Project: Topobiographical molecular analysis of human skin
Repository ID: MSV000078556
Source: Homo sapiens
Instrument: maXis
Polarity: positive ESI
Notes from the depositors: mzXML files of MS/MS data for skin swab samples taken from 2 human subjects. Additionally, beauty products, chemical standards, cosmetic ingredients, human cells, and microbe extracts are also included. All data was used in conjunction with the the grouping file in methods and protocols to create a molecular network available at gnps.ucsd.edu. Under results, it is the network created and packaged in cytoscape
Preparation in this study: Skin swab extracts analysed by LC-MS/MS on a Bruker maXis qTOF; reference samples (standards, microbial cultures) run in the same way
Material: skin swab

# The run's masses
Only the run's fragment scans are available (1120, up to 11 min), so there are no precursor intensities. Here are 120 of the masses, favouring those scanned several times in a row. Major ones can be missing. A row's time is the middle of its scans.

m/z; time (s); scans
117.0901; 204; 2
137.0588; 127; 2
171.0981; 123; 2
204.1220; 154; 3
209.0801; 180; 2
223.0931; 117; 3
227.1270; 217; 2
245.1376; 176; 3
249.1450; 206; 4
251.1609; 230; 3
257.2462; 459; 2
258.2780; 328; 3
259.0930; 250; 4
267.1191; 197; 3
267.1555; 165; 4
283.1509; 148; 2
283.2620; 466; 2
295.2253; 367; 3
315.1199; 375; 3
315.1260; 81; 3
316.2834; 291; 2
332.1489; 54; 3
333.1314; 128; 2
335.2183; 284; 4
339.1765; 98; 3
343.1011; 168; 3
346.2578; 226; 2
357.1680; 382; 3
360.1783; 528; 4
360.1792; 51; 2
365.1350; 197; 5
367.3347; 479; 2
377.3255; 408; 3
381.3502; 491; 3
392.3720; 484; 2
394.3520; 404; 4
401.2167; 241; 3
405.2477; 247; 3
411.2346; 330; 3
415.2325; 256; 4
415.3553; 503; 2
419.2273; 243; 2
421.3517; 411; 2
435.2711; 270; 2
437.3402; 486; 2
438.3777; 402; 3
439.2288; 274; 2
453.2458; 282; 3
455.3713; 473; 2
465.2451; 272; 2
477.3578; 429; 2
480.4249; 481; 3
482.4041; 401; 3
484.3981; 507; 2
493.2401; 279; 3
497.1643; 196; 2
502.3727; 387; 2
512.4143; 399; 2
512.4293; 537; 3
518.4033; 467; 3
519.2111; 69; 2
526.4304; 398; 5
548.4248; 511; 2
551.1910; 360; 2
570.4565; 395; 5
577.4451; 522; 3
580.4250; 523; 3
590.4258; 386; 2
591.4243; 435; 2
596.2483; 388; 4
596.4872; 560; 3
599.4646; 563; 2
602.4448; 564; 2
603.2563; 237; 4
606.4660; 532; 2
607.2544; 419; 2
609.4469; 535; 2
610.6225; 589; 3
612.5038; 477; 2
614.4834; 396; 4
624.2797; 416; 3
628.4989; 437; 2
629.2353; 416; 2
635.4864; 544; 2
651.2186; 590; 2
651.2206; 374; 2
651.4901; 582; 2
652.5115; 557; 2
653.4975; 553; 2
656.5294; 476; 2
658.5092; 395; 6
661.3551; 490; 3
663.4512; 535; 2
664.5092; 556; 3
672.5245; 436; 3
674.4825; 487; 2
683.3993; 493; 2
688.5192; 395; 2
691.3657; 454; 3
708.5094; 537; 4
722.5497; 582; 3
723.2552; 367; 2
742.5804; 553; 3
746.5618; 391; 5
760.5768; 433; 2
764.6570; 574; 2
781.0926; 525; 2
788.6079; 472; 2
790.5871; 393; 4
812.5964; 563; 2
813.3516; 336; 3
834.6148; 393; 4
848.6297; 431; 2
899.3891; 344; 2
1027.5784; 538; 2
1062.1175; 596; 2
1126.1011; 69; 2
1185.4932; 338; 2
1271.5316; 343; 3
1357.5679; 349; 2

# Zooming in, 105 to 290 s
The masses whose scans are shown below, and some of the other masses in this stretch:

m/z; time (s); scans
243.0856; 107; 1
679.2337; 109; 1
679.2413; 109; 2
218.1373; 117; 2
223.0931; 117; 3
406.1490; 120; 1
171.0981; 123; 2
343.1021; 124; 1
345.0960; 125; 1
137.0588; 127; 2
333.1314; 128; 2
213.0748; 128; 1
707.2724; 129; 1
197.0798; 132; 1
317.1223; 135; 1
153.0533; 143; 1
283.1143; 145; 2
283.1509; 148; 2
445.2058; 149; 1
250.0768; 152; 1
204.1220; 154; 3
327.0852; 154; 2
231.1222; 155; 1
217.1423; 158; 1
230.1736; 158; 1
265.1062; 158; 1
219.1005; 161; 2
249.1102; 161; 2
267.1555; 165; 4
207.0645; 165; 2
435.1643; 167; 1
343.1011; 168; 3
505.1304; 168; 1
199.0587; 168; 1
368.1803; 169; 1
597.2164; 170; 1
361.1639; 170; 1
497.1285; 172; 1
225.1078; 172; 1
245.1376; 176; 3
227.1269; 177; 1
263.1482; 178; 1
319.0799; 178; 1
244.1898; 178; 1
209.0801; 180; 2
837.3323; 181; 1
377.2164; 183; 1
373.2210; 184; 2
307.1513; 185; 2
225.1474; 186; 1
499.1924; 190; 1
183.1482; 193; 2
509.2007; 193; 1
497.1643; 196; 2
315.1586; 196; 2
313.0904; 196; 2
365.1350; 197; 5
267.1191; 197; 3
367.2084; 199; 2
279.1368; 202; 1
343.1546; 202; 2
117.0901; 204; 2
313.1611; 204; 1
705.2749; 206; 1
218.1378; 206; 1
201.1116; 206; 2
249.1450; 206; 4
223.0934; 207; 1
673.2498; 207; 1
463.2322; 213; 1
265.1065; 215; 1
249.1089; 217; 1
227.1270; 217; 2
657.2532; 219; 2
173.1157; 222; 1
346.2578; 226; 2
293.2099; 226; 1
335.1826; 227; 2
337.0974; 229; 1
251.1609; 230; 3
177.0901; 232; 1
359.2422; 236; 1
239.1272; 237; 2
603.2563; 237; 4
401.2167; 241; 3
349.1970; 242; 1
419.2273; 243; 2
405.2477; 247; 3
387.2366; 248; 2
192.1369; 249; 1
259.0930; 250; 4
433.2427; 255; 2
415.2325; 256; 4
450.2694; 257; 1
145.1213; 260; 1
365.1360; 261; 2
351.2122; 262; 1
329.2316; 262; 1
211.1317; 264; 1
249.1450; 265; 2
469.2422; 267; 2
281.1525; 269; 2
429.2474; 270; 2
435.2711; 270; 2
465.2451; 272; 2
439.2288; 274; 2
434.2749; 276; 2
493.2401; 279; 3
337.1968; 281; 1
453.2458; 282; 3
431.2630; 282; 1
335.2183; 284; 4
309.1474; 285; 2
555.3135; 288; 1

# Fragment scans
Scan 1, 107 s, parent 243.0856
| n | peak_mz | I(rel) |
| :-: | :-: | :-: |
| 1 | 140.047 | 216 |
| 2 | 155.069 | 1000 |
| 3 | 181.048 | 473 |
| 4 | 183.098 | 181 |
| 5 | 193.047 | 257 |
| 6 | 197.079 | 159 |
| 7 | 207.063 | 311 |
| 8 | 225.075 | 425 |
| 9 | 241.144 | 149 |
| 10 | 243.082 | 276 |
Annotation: The ion is C11H15O6+.
Assigned peaks: 155.069: C8H11O3+ (C3H4O3 lost) | 181.048: C9H9O4+ (C2H6O2 lost) | 193.047: C10H9O4+ | 197.079: C10H13O4+ (CH2O2 lost) | 207.063: C11H11O4+ (2 H2O lost) | 225.075: C11H13O5+ (H2O lost) | 243.082: precursor
Ranked candidates for C11H14O6 [M+H]+: 2,3-dihydroxy-1-(4-hydroxy-3,5-dimethoxyphenyl)propan-1-one, COc1cc(C(=O)C(O)CO)cc(OC)c1O 0.21 | 3,3-dihydroxy-1-(4-hydroxy-3,5-dimethoxyphenyl)propan-1-one, COc1cc(C(=O)CC(O)O)cc(OC)c1O 0.09 | COc1cc(C(=O)C(O)CO)cc(CO)c1O 0.08 | not listed 0.62

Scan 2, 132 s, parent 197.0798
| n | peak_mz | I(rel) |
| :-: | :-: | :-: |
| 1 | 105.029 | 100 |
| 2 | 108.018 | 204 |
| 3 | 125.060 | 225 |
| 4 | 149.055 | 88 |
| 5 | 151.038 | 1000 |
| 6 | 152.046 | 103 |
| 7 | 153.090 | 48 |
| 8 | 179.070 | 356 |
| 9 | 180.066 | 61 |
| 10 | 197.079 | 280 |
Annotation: Ion C10H13O4+, likely [M+H]+ of C10H12O4; structure open.
Assigned peaks: 125.060: C7H9O2+ (C3H4O2 lost) | 151.038: C8H7O3+ (C2H6O lost) | 153.090: C9H13O2+ (CO2 lost) | 179.070: C10H11O3+ (H2O lost) | 197.079: precursor
Ranked candidates for C10H12O4 [M+H]+: beta-Hydroxypropiovanillone, COc1cc(C(=O)CCO)ccc1O 0.34 | Ethyl vanillate, CCOC(=O)c1ccc(O)c(OC)c1 0.07 | 2,4'-dihydroxy-3'-methoxypropiophenone, COc1cc(C(=O)C(C)O)ccc1O 0.03 | not listed 0.56

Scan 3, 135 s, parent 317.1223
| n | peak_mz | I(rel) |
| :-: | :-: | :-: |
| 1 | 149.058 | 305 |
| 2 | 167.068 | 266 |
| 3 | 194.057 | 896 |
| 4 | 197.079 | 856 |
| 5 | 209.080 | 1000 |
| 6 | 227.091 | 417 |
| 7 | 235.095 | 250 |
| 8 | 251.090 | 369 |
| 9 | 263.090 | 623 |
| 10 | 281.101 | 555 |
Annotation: The ion is C14H21O8+. May be an in-source fragment.
Assigned peaks: 149.058: C9H9O2+ | 167.068: C9H11O3+ | 197.079: C10H13O4+ | 209.080: C11H13O4+ | 227.091: C11H15O5+ (C3H6O3 lost) | 235.095: C13H15O4+ | 251.090: C13H15O5+ | 263.090: C14H15O5+ (3 H2O lost) | 281.101: C14H17O6+ (2 H2O lost)

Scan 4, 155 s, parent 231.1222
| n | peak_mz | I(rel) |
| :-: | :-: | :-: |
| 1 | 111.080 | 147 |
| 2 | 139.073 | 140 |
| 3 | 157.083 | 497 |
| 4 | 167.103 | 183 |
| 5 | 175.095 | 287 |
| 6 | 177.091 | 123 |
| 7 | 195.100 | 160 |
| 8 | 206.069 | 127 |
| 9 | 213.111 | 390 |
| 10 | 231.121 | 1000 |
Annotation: Tentative composition C11H19O5+.
Assigned peaks: 111.080: C7H11O+ | 157.083: C8H13O3+ (C3H6O2 lost) | 175.095: C8H15O4+ (C3H4O lost) | 177.091: C11H13O2+ (3 H2O lost) | 195.100: C11H15O3+ (2 H2O lost) | 213.111: C11H17O4+ (H2O lost) | 231.121: precursor

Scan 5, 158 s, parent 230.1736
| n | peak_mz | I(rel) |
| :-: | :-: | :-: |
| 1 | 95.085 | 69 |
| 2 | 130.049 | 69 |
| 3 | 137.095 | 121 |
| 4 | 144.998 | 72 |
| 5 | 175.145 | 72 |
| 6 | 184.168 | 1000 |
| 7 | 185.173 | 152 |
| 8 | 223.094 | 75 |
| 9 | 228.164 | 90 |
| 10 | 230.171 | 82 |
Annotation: Tentative composition C12H24NO3+.
Assigned peaks: 95.085: C7H11+ | 130.049: C5H8NO3+ | 137.095: C9H13O+ | 184.168: C11H22NO+ (CH2O2 lost)

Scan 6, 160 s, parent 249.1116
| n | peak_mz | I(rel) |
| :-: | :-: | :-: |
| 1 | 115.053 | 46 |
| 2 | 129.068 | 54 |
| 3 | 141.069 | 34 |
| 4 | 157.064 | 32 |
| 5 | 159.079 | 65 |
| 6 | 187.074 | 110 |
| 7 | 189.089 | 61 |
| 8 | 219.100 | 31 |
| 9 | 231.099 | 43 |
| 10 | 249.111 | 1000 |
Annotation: The ion is C14H17O4+.
Assigned peaks: 115.053: C9H7+ | 129.068: C10H9+ | 141.069: C11H9+ | 157.064: C11H9O+ (C3H8O3 lost) | 159.079: C11H11O+ (C3H6O3 lost) | 187.074: C12H11O2+ (C2H6O2 lost) | 189.089: C12H13O2+ (C2H4O2 lost) | 219.100: C13H15O3+ (CH2O lost) | 231.099: C14H15O3+ (H2O lost) | 249.111: precursor

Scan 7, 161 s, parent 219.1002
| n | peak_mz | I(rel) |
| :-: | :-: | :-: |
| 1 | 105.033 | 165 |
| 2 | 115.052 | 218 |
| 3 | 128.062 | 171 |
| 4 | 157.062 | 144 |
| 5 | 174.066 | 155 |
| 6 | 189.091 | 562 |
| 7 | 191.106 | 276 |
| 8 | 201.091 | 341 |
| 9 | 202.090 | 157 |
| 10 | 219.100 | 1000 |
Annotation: The ion is C13H15O3+.
Assigned peaks: 105.033: C7H5O+ | 115.052: C9H7+ | 157.062: C11H9O+ (C2H6O2 lost) | 189.091: C12H13O2+ (CH2O lost) | 191.106: C12H15O2+ (CO lost) | 201.091: C13H13O2+ (H2O lost) | 219.100: precursor

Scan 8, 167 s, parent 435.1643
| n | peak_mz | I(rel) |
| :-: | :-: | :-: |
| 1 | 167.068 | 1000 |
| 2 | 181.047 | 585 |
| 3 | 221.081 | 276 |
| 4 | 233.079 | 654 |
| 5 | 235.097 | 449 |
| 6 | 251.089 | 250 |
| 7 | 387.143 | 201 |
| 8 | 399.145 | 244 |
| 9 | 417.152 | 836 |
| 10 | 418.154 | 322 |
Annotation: [M+H]+ of C22H26O9; best candidate, uncertain: Ciwujiatone, COc1cc(C(=O)C2COC(c3cc(OC)c(O)c(OC)c3)C2CO)cc(OC)c1O.
Assigned peaks: 167.068: C9H11O3+ | 181.047: C9H9O4+ | 221.081: C12H13O4+ | 233.079: C13H13O4+ | 235.097: C13H15O4+ | 251.089: C13H15O5+ | 387.143: C21H23O7+ (CH4O2 lost) | 399.145: C22H23O7+ (2 H2O lost) | 417.152: C22H25O8+ (H2O lost)
Ranked candidates for C22H26O9 [M+H]+: Ciwujiatone, COc1cc(C(=O)C2COC(c3cc(OC)c(O)c(OC)c3)C2CO)cc(OC)c1O 0.58 | not listed 0.42

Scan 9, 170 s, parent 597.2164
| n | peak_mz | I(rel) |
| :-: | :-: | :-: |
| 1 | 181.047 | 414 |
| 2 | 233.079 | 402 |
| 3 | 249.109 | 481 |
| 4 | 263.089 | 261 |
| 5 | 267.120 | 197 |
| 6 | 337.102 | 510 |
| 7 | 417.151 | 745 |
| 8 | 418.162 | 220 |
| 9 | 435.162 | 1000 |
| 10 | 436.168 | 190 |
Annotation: Ion C28H37O14+, likely [M+H]+ of C28H36O14; structure open. Likely class: Lignan glycosides.
Assigned peaks: 181.047: C9H9O4+ | 233.079: C13H13O4+ | 249.109: C14H17O4+ | 263.089: C14H15O5+ | 267.120: C14H19O5+ | 417.151: C22H25O8+ | 435.162: C22H27O9+

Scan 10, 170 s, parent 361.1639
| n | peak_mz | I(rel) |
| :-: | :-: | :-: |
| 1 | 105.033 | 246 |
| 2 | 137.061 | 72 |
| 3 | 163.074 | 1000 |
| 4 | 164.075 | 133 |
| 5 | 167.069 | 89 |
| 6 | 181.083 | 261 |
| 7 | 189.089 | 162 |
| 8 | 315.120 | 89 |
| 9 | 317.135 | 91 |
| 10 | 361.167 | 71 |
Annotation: The ion is C20H25O6+.
Assigned peaks: 105.033: C7H5O+ | 137.061: C8H9O2+ | 163.074: C10H11O2+ | 167.069: C9H11O3+ | 181.083: C10H13O3+ | 189.089: C12H13O2+ | 315.120: C18H19O5+ (C2H6O lost) | 317.135: C18H21O5+ (C2H4O lost)

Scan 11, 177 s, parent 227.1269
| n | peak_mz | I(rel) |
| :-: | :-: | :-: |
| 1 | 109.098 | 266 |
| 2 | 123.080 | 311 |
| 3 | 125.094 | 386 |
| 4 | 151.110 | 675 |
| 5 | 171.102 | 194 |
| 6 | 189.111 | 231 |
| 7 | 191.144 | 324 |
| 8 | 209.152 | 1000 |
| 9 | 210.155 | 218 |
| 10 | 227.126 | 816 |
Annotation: Tentative composition C12H19O4+. May be an in-source fragment.
Assigned peaks: 123.080: C8H11O+ | 125.094: C8H13O+ | 151.110: C10H15O+ (C2H4O3 lost) | 171.102: C9H15O3+ (C3H4O lost) | 189.111: C9H17O4+ (C3H2 lost) | 227.126: precursor

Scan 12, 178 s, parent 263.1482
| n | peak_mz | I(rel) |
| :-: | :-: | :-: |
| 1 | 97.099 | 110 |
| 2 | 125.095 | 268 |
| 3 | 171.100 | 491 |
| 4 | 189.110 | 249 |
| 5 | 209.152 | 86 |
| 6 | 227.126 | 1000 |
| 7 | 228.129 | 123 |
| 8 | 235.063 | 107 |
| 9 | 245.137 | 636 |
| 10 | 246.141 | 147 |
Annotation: Ion C12H23O6+, likely [M+H]+ of C12H22O6; structure open. Likely class: Hydroxy acids and derivatives.
Assigned peaks: 125.095: C8H13O+ | 171.100: C9H15O3+ (C3H8O3 lost) | 189.110: C9H17O4+ (C3H6O2 lost) | 227.126: C12H19O4+ (2 H2O lost) | 245.137: C12H21O5+ (H2O lost)

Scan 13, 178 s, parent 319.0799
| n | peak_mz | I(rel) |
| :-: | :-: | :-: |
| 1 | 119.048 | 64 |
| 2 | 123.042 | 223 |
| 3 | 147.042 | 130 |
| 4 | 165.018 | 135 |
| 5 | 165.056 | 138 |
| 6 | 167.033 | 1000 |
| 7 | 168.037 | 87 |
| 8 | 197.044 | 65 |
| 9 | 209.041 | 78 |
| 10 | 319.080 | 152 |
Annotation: Ion C16H15O7+, likely [M+H]+ of C16H14O7; structure open.
Assigned peaks: 119.048: C8H7O+ | 123.042: C7H7O2+ | 147.042: C9H7O2+ | 165.018: C8H5O4+ | 167.033: C8H7O4+ | 197.044: C9H9O5+ | 209.041: C10H9O5+ | 319.080: precursor
Ranked candidates for C16H14O7 [M+H]+: O=Cc1c(O)cc(O)c2c1OC(c1ccc(O)c(O)c1)C(O)C2 0.20 | O=Cc1c(O)cc2c(c1O)CC(O)C(c1ccc(O)c(O)c1)O2 0.18 | Oc1ccc(C2Oc3cc4c(c(O)c3CC2O)OCO4)cc1O (in silico) 0.06 | not listed 0.56

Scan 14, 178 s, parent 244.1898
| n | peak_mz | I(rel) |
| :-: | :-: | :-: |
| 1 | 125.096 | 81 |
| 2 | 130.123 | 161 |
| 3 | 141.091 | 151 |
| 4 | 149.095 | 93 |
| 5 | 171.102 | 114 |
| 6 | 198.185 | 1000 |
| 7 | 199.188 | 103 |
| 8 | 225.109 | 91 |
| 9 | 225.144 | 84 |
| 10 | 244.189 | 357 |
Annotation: Tentative composition C13H26NO3+.
Assigned peaks: 125.096: C8H13O+ | 130.123: C7H16NO+ | 141.091: C8H13O2+ | 149.095: C10H13O+ | 171.102: C9H15O3+ (C4H11N lost) | 198.185: C12H24NO+ (CH2O2 lost) | 244.189: precursor

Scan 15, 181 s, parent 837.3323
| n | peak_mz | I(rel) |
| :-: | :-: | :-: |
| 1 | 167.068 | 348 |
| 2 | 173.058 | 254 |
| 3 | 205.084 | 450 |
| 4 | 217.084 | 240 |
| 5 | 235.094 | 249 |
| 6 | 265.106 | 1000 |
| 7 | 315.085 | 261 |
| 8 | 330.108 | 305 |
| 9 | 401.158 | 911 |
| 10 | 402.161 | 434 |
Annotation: The ion is C44H53O16+.
Assigned peaks: 167.068: C9H11O3+ | 173.058: C11H9O2+ | 205.084: C12H13O3+ | 217.084: C13H13O3+ | 235.094: C13H15O4+ | 265.106: C14H17O5+ | 315.085: C17H15O6+

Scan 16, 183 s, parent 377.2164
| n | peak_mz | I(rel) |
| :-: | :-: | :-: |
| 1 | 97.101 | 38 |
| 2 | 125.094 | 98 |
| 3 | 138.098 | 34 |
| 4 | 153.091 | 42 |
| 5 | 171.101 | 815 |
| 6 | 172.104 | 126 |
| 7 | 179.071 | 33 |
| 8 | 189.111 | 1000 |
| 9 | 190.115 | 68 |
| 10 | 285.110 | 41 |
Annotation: The ion is C18H33O8+. Likely class: Fatty Acyls.
Assigned peaks: 125.094: C8H13O+ | 153.091: C9H13O2+ | 171.101: C9H15O3+ | 189.111: C9H17O4+

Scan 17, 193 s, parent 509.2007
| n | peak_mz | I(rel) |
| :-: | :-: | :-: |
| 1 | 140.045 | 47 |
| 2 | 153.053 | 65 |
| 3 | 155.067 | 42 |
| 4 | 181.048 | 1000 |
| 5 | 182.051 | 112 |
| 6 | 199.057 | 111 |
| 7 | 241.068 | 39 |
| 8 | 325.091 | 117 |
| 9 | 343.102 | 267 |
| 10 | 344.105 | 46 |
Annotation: Ion C25H33O11+, likely [M+H]+ of C25H32O11; structure open. Likely class: Tannins.
Assigned peaks: 153.053: C8H9O3+ | 181.048: C9H9O4+ | 199.057: C9H11O5+ | 325.091: C15H17O8+ | 343.102: C15H19O9+

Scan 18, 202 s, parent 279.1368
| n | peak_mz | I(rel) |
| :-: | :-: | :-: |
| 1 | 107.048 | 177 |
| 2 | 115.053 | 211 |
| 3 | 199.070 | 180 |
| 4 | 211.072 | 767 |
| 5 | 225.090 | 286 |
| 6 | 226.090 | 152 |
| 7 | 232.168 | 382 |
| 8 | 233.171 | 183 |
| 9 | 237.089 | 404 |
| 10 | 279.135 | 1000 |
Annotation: The ion is C19H19O2+. This scan alone may not settle the call.

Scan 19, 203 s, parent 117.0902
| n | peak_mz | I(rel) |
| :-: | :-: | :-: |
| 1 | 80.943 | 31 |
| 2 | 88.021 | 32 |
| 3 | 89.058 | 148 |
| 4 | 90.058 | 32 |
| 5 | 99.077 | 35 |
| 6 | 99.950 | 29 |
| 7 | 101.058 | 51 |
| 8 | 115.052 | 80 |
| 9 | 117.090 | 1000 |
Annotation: The ion is C6H13O2+. This scan alone may not settle the call.

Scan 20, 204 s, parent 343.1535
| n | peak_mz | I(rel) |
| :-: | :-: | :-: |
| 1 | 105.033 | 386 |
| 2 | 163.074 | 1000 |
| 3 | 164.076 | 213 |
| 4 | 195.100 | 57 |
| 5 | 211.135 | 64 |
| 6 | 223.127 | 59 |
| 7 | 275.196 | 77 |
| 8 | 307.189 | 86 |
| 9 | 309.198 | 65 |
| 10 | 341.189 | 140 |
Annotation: Likely Di(propylene glycol) dibenzoate, CC(COCC(C)OC(=O)c1ccccc1)OC(=O)c1ccccc1 or a close isomer (C20H22O5, [M+H]+).
Assigned peaks: 105.033: C7H5O+ | 163.074: C10H11O2+ | 195.100: C11H15O3+
Ranked candidates for C20H22O5 [M+H]+: Di(propylene glycol) dibenzoate, CC(COCC(C)OC(=O)c1ccccc1)OC(=O)c1ccccc1 0.43 | 2-(2-benzoyloxypropoxy)propyl benzoate, CC(COC(=O)c1ccccc1)OCC(C)OC(=O)c1ccccc1 0.08 | 3-(3-benzoyloxypropoxy)propyl benzoate, O=C(OCCCOCCCOC(=O)c1ccccc1)c1ccccc1 0.07 | not listed 0.42

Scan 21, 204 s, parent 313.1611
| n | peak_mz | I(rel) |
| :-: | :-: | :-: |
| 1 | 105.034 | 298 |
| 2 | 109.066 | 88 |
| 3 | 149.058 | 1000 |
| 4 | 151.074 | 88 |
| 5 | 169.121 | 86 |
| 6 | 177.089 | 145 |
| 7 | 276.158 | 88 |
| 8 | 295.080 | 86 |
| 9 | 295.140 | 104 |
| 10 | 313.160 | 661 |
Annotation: Ion C14H26NaO6+, likely [M+Na]+ of C14H26O6; structure open. Likely class: Fatty Acyls. This ion alone may not settle the call.
Assigned peaks: 105.034: C7H5O+ | 169.121: C10H17O2+ | 313.160: precursor

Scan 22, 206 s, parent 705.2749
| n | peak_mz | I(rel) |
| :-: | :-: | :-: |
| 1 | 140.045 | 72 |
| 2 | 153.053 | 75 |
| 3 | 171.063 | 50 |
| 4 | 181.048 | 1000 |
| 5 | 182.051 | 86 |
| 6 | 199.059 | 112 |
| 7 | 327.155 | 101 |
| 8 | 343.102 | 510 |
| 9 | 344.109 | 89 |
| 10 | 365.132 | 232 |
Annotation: The ion is C35H45O15+. Likely class: Lignan glycosides.
Assigned peaks: 153.053: C8H9O3+ | 171.063: C8H11O4+ | 181.048: C9H9O4+ | 199.059: C9H11O5+ | 327.155: C20H23O4+ | 343.102: C15H19O9+

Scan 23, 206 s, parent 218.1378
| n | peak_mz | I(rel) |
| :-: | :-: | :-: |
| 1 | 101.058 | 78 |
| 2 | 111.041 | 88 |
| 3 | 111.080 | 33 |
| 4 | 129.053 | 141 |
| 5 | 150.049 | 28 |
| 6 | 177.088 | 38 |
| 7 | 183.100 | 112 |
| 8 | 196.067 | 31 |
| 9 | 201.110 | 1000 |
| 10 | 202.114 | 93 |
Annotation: Ion C10H20NO4+, likely [M+NH4]+ of C10H16O4; structure open.
Assigned peaks: 101.058: C5H9O2+ | 129.053: C6H9O3+ (C4H11NO lost) | 183.100: C10H15O3+ (H2O + NH3 lost) | 201.110: C10H17O4+ (NH3 lost)
Ranked candidates for C10H16O4 [M+NH4]+: 1,6-dioxacyclododecane-7,12-dione, O=C1CCCCC(=O)OCCCCO1 0.16 | 2,2-dimethyl-1,4-dioxecane-5,10-dione, CC1(C)COC(=O)CCCCC(=O)O1 0.14 | 2,3-dimethyl-1,4-dioxecane-5,10-dione, CC1OC(=O)CCCCC(=O)OC1C 0.11 | not listed 0.59

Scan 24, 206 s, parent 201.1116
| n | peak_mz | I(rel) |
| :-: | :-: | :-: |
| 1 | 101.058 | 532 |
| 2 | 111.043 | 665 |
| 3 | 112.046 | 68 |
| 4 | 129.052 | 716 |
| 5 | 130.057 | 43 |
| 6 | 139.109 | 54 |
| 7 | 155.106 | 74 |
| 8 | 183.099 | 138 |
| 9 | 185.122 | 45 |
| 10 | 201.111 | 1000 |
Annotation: Comes out with scan 23, and the two masses fit one molecule, C10H16O4, as [M+NH4]+ there and [M+H]+ here. That would make the ion C10H17O4+.
Assigned peaks: 101.058: C5H9O2+ | 111.043: C6H7O2+ (C4H10O2 lost) | 129.052: C6H9O3+ (C4H8O lost) | 155.106: C9H15O2+ (CH2O2 lost) | 183.099: C10H15O3+ (H2O lost) | 201.111: precursor

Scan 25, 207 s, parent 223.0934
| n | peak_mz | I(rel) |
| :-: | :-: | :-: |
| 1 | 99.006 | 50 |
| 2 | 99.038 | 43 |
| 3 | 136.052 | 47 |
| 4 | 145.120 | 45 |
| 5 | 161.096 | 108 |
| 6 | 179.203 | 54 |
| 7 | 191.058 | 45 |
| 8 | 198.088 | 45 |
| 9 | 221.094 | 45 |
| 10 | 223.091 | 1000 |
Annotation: Comes out with scan 23, and the two masses fit one molecule, C10H16O4, as [M+NH4]+ there and [M+Na]+ here. So this ion is probably C10H16NaO4+.

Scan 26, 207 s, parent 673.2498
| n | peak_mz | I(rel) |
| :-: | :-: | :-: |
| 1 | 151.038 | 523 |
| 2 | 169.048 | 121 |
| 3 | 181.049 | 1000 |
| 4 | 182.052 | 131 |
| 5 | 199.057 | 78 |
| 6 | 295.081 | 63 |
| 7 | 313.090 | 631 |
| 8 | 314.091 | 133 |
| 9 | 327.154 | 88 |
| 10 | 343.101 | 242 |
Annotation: Ion C34H41O14+, likely [M+H]+ of C34H40O14; structure open. Likely class: Tannins.
Assigned peaks: 151.038: C8H7O3+ | 169.048: C8H9O4+ | 181.049: C9H9O4+ | 199.057: C9H11O5+ | 295.081: C14H15O7+ | 313.090: C14H17O8+ | 327.154: C20H23O4+ | 343.101: C15H19O9+

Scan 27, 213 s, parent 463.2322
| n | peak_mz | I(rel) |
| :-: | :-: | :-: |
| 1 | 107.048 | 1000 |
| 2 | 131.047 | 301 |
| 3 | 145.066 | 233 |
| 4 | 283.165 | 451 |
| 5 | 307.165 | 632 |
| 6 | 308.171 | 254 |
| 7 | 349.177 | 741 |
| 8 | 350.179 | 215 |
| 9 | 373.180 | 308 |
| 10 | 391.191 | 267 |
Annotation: Ion C25H35O8+, likely [M+H]+ of C25H34O8; structure open.
Assigned peaks: 107.048: C7H7O+ | 131.047: C9H7O+ | 283.165: C19H23O2+ | 349.177: C23H25O3+ | 391.191: C25H27O4+
Ranked candidates for C25H34O8 [M+H]+: OCC1OC(OC(CCCCc2ccc(O)cc2)CCc2ccc(O)cc2)C(O)C(O)C1O 0.10 | not listed 0.90

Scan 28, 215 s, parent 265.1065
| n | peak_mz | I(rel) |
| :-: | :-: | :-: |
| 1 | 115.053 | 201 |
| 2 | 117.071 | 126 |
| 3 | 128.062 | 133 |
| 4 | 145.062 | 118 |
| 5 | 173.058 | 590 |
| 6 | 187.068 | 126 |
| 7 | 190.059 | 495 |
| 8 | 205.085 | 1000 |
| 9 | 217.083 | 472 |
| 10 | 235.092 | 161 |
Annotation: Tentative composition C14H17O5+. This scan alone may not settle the call.
Assigned peaks: 115.053: C9H7+ | 117.071: C9H9+ | 145.062: C10H9O+ | 173.058: C11H9O2+ (C3H8O3 lost) | 205.085: C12H13O3+ (C2H4O2 lost) | 217.083: C13H13O3+ (CH4O2 lost)

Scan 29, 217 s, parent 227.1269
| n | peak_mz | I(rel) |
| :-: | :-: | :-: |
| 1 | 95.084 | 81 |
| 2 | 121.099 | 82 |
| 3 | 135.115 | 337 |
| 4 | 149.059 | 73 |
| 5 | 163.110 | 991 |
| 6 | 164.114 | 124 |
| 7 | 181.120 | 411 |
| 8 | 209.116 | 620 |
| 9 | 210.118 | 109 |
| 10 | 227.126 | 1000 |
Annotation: Ion C12H19O4+, likely [M+H]+ of C12H18O4; structure open.
Assigned peaks: 95.084: C7H11+ | 121.099: C9H13+ | 135.115: C10H15+ (C2H4O4 lost) | 149.059: C9H9O2+ | 163.110: C11H15O+ (CH2O2 + H2O lost) | 181.120: C11H17O2+ (CH2O2 lost) | 209.116: C12H17O3+ (H2O lost) | 227.126: precursor

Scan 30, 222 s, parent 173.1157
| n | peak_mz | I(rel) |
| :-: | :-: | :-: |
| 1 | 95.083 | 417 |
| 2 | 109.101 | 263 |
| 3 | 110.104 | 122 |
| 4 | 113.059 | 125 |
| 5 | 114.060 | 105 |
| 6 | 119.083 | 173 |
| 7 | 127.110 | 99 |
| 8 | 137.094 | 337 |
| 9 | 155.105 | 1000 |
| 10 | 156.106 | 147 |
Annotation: Tentative composition C9H17O3+. This scan alone may not settle the call.
Assigned peaks: 95.083: C7H11+ (C2H6O3 lost) | 109.101: C8H13+ (CH2O2 + H2O lost) | 113.059: C6H9O2+ (C3H8O lost) | 119.083: C9H11+ (3 H2O lost) | 127.110: C8H15O+ (CH2O2 lost) | 137.094: C9H13O+ (2 H2O lost) | 155.105: C9H15O2+ (H2O lost)

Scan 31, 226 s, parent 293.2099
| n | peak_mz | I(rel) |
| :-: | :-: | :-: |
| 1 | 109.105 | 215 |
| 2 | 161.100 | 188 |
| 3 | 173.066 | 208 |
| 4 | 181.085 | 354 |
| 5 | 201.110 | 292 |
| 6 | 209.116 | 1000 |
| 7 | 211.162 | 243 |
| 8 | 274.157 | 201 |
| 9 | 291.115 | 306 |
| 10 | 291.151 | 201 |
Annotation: Tentative composition C18H29O3+. This scan alone may not settle the call.

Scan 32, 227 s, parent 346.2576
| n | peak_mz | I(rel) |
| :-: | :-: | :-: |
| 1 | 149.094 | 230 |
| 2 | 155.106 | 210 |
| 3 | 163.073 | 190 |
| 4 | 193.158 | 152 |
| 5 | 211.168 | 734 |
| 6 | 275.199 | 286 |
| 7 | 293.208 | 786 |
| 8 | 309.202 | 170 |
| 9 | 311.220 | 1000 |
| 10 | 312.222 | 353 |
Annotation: Ion C18H36NO5+, likely [M+NH4]+ of C18H32O5; structure open.
Assigned peaks: 149.094: C10H13O+ | 155.106: C9H15O2+ | 163.073: C10H11O2+ | 211.168: C13H23O2+ | 275.199: C18H27O2+ | 293.208: C18H29O3+ (2 H2O + NH3 lost) | 311.220: C18H31O4+ (H2O + NH3 lost)

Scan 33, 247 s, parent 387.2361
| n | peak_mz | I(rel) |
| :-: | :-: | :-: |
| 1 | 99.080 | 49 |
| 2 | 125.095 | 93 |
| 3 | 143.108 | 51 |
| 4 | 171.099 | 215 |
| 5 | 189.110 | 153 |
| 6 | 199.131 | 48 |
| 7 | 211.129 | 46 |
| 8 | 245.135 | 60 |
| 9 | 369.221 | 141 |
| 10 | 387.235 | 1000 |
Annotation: The ion is C20H35O7+. This ion alone may not settle the call.
Assigned peaks: 99.080: C6H11O+ | 125.095: C8H13O+ | 143.108: C8H15O2+ | 171.099: C9H15O3+ | 189.110: C9H17O4+ | 199.131: C11H19O3+ | 245.135: C12H21O5+ | 369.221: C20H33O6+ (H2O lost) | 387.235: precursor

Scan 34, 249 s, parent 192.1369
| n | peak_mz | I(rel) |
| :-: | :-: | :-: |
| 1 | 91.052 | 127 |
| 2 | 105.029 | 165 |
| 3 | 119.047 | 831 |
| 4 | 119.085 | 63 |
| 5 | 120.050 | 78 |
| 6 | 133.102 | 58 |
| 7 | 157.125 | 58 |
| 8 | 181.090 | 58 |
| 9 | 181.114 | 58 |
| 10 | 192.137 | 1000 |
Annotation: The ion is C12H18NO+.
Assigned peaks: 91.052: C7H7+ | 119.047: C8H7O+ (C4H11N lost) | 119.085: C9H11+ (C3H7NO lost) | 192.137: precursor

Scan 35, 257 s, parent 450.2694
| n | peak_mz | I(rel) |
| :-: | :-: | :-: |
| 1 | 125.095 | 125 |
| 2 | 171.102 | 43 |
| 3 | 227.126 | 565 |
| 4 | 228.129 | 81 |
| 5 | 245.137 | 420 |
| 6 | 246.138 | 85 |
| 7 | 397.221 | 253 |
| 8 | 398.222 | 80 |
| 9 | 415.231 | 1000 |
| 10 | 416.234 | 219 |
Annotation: Tentative composition C21H40NO9+.
Assigned peaks: 125.095: C8H13O+ | 171.102: C9H15O3+ | 227.126: C12H19O4+ | 245.137: C12H21O5+ | 397.221: C21H33O7+ (2 H2O + NH3 lost) | 415.231: C21H35O8+ (H2O + NH3 lost)

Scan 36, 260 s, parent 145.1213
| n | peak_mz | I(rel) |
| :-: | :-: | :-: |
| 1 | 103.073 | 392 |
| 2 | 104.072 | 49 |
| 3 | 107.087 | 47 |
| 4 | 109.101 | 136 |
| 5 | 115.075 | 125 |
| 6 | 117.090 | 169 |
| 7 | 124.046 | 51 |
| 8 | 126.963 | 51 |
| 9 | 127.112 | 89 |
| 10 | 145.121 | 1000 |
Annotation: Ion C8H17O2+, likely [M+H]+ of C8H16O2; structure open. Likely class: Fatty Acyls.
Assigned peaks: 103.073: C5H11O2+ (C3H6 lost) | 109.101: C8H13+ (2 H2O lost) | 115.075: C6H11O2+ (C2H6 lost) | 117.090: C6H13O2+ (C2H4 lost) | 127.112: C8H15O+ (H2O lost) | 145.121: precursor
Ranked candidates for C8H16O2 [M+H]+: Valproic acid, CCCC(CCC)C(=O)O 0.18 | octanoate, CCCCCCCC(=O)O 0.10 | Methyl heptanoate, CCCCCCC(=O)OC 0.07 | 2-Ethylhexanoic acid, CCCCC(CC)C(=O)O 0.05 | 2-Methylheptanoic acid, CCCCCC(C)C(=O)O 0.05 | not listed 0.55

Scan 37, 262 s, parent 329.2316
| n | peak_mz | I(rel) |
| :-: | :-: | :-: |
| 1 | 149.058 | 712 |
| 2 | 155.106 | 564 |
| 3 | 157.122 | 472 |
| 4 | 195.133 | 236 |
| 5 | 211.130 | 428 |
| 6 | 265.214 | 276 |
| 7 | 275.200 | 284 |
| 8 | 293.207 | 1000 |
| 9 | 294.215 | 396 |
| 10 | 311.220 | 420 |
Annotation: The ion is C18H33O5+.
Assigned peaks: 149.058: C9H9O2+ | 155.106: C9H15O2+ | 157.122: C9H17O2+ | 211.130: C12H19O3+ | 265.214: C17H29O2+ (CH2O2 + H2O lost) | 275.200: C18H27O2+ (3 H2O lost) | 293.207: C18H29O3+ (2 H2O lost) | 311.220: C18H31O4+ (H2O lost)

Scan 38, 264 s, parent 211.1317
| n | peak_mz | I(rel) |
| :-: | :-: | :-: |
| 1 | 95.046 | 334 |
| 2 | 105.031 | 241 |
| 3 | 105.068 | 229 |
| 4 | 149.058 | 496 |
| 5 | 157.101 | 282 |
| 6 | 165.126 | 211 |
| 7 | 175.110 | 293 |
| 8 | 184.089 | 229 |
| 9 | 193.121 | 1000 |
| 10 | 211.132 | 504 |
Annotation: Tentative composition C12H19O3+.
Assigned peaks: 105.031: C7H5O+ | 105.068: C8H9+ | 149.058: C9H9O2+ | 157.101: C12H13+ (3 H2O lost) | 165.126: C11H17O+ (CH2O2 lost) | 175.110: C12H15O+ (2 H2O lost) | 193.121: C12H17O2+ (H2O lost) | 211.132: precursor

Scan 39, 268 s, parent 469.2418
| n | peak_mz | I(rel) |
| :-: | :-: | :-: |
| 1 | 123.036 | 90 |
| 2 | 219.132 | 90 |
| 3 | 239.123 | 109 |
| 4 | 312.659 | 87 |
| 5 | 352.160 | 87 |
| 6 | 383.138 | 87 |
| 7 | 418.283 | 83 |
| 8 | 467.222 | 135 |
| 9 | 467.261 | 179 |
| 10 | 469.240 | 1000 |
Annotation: Tentative composition C22H38NaO9+. This ion alone may not settle the call.

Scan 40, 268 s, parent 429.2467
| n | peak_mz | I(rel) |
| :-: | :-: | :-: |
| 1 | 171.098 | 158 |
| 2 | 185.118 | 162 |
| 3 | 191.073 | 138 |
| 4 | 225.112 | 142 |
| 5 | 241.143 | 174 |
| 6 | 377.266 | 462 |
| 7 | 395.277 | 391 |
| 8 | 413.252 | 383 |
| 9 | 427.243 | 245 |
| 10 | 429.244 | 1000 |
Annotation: Tentative composition C22H37O8+. This ion alone may not settle the call. Much of the strong signal is not assigned to this ion.

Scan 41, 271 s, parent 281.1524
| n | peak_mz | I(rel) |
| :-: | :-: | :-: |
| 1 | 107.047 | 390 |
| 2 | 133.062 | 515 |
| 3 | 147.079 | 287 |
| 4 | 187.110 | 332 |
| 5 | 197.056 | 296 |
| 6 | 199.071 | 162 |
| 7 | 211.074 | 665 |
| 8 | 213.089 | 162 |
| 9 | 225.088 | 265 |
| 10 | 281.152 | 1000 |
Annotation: Tentative composition C19H21O2+. This scan alone may not settle the call.
Assigned peaks: 107.047: C7H7O+ | 133.062: C9H9O+ | 147.079: C10H11O+ | 187.110: C13H15O+ (C6H6O lost) | 211.074: C14H11O2+ (C5H10 lost) | 213.089: C14H13O2+ (C5H8 lost) | 225.088: C15H13O2+ (C4H8 lost) | 281.152: precursor
Ranked candidates for C19H20O2 [M+H]+: 4-O-Methylhonokiol, C=CCc1ccc(O)c(-c2ccc(OC)c(CC=C)c2)c1 0.17 | Oc1ccc2cc1Oc1ccc(cc1)CC=CCCCC2 0.04 | Oc1ccc2cc1Cc1cc(ccc1O)C21CCCCC1 0.03 | not listed 0.76

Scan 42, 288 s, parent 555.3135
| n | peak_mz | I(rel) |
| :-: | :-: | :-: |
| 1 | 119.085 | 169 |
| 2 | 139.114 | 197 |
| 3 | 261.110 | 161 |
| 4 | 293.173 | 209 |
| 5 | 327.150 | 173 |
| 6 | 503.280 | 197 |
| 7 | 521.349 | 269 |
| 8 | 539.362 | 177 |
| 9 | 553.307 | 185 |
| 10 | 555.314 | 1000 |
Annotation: Tentative composition C27H48NaO10+. This ion alone may not settle the call.

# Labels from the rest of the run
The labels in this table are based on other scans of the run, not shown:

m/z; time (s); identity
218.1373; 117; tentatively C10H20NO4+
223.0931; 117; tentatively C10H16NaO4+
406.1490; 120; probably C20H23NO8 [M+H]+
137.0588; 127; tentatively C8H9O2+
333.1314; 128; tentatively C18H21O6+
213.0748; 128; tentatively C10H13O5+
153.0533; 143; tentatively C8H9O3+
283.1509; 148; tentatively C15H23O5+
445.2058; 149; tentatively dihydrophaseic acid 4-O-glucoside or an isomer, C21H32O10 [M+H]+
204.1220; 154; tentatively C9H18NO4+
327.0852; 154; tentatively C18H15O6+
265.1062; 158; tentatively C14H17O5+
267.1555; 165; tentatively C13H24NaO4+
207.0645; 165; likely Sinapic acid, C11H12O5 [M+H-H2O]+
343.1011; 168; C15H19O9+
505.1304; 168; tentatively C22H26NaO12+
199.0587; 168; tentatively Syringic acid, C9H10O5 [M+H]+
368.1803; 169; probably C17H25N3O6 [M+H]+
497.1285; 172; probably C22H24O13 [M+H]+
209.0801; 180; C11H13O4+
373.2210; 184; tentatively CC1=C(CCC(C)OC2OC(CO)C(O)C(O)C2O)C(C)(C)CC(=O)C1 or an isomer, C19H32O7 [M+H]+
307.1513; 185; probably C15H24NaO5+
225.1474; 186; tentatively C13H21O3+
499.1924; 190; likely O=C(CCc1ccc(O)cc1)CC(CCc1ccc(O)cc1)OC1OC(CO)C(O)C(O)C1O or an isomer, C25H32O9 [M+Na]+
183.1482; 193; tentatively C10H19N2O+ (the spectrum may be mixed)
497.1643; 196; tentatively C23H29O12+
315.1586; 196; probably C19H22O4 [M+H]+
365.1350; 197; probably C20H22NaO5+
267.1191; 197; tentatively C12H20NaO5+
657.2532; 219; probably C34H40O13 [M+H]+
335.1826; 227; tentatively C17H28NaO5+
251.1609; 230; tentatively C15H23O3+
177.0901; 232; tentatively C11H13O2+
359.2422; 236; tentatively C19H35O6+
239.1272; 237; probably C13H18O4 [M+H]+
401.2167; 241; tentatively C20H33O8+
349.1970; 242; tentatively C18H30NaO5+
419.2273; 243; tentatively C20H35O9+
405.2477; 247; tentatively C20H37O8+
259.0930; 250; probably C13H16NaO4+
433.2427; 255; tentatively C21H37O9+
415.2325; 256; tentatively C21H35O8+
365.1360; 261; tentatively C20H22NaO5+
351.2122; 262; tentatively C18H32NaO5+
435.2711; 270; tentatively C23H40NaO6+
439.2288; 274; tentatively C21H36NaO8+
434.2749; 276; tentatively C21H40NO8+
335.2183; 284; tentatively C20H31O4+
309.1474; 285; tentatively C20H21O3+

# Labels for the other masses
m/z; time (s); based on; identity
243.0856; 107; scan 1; C11H15O6+
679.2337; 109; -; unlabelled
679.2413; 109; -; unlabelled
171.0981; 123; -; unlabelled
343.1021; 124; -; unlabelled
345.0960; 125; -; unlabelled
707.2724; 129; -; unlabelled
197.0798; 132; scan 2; probably C10H12O4 [M+H]+
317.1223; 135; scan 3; C14H21O8+
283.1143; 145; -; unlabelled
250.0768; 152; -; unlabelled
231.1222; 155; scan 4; tentatively C11H19O5+
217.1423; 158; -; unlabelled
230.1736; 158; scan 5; tentatively C12H24NO3+
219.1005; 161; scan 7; C13H15O3+
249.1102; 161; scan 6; C14H17O4+
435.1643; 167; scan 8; tentatively Ciwujiatone, C22H26O9 [M+H]+
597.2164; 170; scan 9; probably C28H36O14 [M+H]+
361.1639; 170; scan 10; C20H25O6+
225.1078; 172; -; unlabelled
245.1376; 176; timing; probably [M+H-H2O]+ of the molecule that gives 263.1482 (C12H22O6)
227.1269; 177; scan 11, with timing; probably [M+H-2H2O]+ of the molecule that gives 263.1482 (C12H22O6)
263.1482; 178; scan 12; probably C12H22O6 [M+H]+
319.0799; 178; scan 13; probably C16H14O7 [M+H]+
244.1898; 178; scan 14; tentatively C13H26NO3+
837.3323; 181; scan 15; C44H53O16+
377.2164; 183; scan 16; C18H33O8+
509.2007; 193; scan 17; probably C25H32O11 [M+H]+
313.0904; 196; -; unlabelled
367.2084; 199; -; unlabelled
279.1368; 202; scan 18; probably C19H19O2+
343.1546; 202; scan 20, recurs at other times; likely Di(propylene glycol) dibenzoate or an isomer, C20H22O5 [M+H]+, usually a lab contaminant (perhaps background, or a peak's tail)
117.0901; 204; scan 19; probably C6H13O2+
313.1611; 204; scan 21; probably C14H26O6 [M+Na]+
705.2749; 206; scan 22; C35H45O15+
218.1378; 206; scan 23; probably C10H16O4 [M+NH4]+
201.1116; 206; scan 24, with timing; probably [M+H]+ of the molecule that gives 218.1378 (C10H16O4)
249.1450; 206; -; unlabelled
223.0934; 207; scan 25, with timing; probably [M+Na]+ of the molecule that gives 218.1378 (C10H16O4)
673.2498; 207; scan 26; probably C34H40O14 [M+H]+
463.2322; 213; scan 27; probably C25H34O8 [M+H]+
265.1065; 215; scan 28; tentatively C14H17O5+
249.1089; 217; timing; probably [M+Na]+ of the molecule that gives 227.1270 (C12H18O4)
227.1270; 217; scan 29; probably C12H18O4 [M+H]+
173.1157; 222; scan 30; tentatively C9H17O3+
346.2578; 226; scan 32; probably C18H32O5 [M+NH4]+
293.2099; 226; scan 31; tentatively C18H29O3+
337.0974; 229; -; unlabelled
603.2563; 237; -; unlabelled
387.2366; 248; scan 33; probably C20H35O7+
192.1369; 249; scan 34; C12H18NO+
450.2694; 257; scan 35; tentatively C21H40NO9+
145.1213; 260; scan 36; probably C8H16O2 [M+H]+
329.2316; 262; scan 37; C18H33O5+
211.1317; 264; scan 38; tentatively C12H19O3+
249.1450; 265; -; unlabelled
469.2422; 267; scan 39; tentatively C22H38NaO9+
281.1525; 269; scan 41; tentatively C19H21O2+
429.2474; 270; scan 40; tentatively C22H37O8+ (the spectrum may be mixed)
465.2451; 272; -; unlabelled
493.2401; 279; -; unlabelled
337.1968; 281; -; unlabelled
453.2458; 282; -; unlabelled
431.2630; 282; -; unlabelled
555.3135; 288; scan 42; tentatively C27H48NaO10+

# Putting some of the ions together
- At 178 s, 3 masses probably come from one molecule, C12H22O6: 263.1482 [M+H]+, 245.1376 [M+H-H2O]+ and 227.1269 [M+H-2H2O]+.
- At 206 s, 3 masses probably come from one molecule, C10H16O4: 218.1378 [M+NH4]+, 201.1116 [M+H]+ and 223.0934 [M+Na]+.
- At 217 s, 2 masses probably come from one molecule, C12H18O4: 227.1270 [M+H]+ and 249.1089 [M+Na]+.